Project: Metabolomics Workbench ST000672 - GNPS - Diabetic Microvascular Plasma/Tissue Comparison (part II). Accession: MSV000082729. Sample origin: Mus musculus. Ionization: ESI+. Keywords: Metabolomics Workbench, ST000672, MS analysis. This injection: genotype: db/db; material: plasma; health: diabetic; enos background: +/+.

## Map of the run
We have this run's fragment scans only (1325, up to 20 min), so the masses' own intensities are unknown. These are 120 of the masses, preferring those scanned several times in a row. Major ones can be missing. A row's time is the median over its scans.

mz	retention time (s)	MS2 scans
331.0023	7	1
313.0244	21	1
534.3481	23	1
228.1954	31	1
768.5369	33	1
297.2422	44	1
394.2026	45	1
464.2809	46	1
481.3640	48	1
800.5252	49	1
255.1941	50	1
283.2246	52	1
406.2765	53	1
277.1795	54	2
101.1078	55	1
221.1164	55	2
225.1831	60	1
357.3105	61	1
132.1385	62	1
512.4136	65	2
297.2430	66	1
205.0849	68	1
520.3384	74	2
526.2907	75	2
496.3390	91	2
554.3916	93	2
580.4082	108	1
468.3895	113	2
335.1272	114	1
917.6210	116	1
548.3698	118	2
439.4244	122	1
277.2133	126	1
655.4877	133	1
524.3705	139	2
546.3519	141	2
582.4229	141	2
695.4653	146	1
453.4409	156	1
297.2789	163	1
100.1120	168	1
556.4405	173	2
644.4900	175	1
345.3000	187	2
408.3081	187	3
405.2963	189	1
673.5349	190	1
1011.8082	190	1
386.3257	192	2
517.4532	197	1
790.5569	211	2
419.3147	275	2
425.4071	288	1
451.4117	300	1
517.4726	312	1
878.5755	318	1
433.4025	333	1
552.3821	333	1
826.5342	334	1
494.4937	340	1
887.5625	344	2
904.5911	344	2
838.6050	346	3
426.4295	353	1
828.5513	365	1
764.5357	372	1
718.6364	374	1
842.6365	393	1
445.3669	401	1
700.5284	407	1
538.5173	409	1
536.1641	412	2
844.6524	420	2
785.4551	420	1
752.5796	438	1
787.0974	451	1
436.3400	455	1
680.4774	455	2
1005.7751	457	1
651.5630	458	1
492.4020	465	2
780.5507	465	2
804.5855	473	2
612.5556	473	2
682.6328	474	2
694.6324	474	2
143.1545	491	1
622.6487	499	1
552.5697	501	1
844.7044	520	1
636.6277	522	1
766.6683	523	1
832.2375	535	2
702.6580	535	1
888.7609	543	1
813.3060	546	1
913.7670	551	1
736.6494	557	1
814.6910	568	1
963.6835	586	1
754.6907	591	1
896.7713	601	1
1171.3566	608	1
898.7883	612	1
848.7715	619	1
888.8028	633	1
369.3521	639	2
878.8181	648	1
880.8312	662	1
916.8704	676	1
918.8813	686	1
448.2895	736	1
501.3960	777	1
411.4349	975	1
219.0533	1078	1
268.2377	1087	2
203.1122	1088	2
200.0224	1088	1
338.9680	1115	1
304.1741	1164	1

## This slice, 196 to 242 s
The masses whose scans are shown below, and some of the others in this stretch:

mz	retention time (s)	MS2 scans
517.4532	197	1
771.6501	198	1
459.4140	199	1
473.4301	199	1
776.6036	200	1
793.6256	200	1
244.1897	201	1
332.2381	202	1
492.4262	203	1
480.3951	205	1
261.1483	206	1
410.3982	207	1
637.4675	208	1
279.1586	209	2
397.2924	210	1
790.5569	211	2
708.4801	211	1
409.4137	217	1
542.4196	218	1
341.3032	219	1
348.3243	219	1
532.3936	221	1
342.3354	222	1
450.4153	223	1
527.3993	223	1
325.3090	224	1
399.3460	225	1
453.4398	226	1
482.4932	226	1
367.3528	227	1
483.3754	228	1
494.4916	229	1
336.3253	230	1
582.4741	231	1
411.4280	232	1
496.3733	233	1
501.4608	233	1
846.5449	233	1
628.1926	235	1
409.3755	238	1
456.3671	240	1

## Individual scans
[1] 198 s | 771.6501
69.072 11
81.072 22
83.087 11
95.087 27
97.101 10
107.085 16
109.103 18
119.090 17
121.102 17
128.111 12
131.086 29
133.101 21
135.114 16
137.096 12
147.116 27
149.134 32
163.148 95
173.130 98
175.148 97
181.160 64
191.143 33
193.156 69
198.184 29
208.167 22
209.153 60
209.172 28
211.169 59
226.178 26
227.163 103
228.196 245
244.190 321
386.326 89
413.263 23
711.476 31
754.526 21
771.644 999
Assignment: By mass alone: 163.148 C12H19+, 149.134 C11H17+, 131.086 C10H11+, 121.102 C9H13+, 109.103 C8H13+, 95.087 C7H11+. Formula: undetermined. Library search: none.

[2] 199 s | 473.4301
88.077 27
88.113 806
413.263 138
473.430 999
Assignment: By mass alone: 88.113 C5H14N+. Formula candidates: C27H57N2O4+ 0.45. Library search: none.

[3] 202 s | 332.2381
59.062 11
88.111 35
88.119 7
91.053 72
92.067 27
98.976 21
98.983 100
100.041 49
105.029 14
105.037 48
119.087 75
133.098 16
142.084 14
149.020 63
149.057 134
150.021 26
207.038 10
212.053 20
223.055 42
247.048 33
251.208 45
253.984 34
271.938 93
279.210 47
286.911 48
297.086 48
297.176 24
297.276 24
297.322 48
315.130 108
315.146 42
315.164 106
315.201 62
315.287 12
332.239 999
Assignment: By mass alone: 100.041 C4H6NO2+, 88.111 C5H14N+. Formula: undetermined. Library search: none.

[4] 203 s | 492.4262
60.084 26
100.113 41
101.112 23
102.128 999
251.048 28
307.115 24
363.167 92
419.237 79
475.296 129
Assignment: By mass alone: 102.128 C6H16N+. Formula candidates: C27H58NO6+ 0.39. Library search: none.

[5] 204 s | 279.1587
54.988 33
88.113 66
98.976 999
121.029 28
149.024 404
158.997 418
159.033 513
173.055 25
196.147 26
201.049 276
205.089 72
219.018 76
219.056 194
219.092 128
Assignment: Reads as calcium adduct ion (CaC10H27N2O4+).

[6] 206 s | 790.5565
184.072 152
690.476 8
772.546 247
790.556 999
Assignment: Ion formula probably C42H81NO10P+.
Peak formulas, by exact mass:
  790.556 C42H81NO10P+ (precursor)
  772.546 C42H79NO9P+ loss of H2O

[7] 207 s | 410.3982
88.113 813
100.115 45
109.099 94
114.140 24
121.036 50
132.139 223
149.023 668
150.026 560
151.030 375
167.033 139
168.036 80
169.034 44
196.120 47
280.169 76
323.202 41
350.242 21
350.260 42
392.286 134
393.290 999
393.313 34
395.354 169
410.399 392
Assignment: By mass alone: 132.139 C7H18NO+, 88.113 C5H14N+. Formula: undetermined. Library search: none.

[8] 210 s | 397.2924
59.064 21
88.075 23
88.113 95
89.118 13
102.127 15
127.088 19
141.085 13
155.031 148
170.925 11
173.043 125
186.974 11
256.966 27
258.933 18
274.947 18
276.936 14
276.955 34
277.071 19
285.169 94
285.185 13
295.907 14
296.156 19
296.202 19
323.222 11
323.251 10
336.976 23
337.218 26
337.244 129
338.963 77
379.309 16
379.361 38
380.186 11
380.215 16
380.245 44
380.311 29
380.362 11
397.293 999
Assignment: By mass alone: 127.088 C6H11N2O+, 102.127 C6H16N+, 88.113 C5H14N+, 88.075 C4H10NO+. Formula: undetermined. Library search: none.

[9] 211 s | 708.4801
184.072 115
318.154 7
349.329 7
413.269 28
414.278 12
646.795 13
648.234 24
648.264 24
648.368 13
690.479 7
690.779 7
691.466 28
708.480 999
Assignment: Likely the lipid PS 30:0 (C36H70NO10P, [M+H]+).
Peak formulas, by exact mass:
  708.480 C36H71NO10P+ (precursor)
  414.278 C22H41NO4P+
  413.269 C19H42O7P+
  184.072 C5H15NO4P+

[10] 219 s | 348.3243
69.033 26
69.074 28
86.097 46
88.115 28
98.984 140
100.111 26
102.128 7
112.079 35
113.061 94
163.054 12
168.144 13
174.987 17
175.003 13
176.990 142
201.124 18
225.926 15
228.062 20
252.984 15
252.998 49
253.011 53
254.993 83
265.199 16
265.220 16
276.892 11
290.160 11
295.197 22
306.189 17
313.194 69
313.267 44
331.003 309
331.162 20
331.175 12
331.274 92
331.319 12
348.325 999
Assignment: By mass alone: 100.111 C6H14N+, 86.097 C5H12N+. Formula: undetermined. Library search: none.

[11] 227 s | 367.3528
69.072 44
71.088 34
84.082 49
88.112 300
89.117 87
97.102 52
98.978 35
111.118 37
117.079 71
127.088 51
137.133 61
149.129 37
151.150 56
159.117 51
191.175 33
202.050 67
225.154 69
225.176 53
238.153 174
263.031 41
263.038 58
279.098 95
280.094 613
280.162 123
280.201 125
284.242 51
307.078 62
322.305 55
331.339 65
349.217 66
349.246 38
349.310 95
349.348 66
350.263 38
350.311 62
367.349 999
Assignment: By mass alone: 159.117 C12H15+, 137.133 C10H17+, 127.088 C6H11N2O+, 111.118 C8H15+, 97.102 C7H13+, 88.112 C5H14N+, 84.082 C5H10N+. Formula: undetermined. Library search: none.

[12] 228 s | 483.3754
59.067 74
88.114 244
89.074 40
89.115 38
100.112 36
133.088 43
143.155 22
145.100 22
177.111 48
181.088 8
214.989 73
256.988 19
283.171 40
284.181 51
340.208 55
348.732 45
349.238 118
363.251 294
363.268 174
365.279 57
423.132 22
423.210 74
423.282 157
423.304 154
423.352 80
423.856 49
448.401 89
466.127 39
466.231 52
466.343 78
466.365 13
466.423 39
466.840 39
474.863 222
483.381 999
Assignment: By mass alone: 143.155 C8H19N2+, 100.112 C6H14N+. Formula: undetermined. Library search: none.

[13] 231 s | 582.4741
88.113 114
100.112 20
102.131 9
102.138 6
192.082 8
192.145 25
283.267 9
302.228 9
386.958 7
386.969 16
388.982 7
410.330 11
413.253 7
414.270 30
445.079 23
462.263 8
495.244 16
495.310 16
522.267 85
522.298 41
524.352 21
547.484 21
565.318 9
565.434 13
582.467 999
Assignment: By mass alone: 100.112 C6H14N+, 88.113 C5H14N+. Formula: undetermined. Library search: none.

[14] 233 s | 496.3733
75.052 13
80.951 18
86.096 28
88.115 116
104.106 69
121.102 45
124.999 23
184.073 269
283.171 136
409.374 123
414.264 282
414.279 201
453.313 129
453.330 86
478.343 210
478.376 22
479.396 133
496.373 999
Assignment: The ion is C25H55NO6P+.

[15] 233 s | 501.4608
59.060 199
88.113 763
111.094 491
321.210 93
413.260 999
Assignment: By mass alone: 88.113 C5H14N+, 59.060 C2H7N2+. Formula: undetermined. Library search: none.

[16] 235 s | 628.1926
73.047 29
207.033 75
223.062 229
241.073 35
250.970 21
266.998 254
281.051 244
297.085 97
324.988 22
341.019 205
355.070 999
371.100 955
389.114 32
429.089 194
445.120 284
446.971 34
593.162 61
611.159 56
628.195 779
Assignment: Formula: undetermined. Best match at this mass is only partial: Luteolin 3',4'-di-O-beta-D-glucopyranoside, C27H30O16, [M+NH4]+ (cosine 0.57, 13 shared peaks).

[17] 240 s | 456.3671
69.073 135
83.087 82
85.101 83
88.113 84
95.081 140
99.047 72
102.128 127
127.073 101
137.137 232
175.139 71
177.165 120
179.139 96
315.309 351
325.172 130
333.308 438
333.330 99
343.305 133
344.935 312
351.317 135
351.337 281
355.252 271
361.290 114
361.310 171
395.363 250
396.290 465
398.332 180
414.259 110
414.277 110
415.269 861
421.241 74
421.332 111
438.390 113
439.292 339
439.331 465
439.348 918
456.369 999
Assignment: The ion is C26H50NO5+. This scan alone may not settle the call. Much of the strong signal is not assigned to this ion.

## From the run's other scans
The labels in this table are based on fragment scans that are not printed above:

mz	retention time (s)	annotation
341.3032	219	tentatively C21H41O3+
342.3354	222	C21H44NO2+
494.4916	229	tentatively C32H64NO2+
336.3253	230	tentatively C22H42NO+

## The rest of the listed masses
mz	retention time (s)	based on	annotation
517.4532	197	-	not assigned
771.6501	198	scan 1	not assigned
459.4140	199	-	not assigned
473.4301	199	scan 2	not assigned
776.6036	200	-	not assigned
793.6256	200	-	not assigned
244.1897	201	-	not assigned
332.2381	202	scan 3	not assigned
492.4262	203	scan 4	not assigned
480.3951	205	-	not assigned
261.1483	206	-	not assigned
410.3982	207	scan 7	not assigned
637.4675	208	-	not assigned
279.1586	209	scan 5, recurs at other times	probably a calcium adduct ion (perhaps background, or a peak's tail)
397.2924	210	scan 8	not assigned
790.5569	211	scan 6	tentatively C42H81NO10P+
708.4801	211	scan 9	likely PS 30:0, C36H70NO10P [M+H]+
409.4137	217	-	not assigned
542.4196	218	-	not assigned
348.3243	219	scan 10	not assigned
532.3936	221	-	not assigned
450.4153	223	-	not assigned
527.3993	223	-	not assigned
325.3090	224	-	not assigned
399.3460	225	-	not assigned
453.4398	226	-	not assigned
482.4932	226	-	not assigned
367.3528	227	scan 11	not assigned
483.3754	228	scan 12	not assigned
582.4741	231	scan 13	not assigned
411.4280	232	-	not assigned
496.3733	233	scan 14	probably C25H55NO6P+
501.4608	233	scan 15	not assigned
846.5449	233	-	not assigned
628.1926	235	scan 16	not assigned
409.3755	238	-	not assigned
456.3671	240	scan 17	probably C26H50NO5+ (the spectrum may be mixed)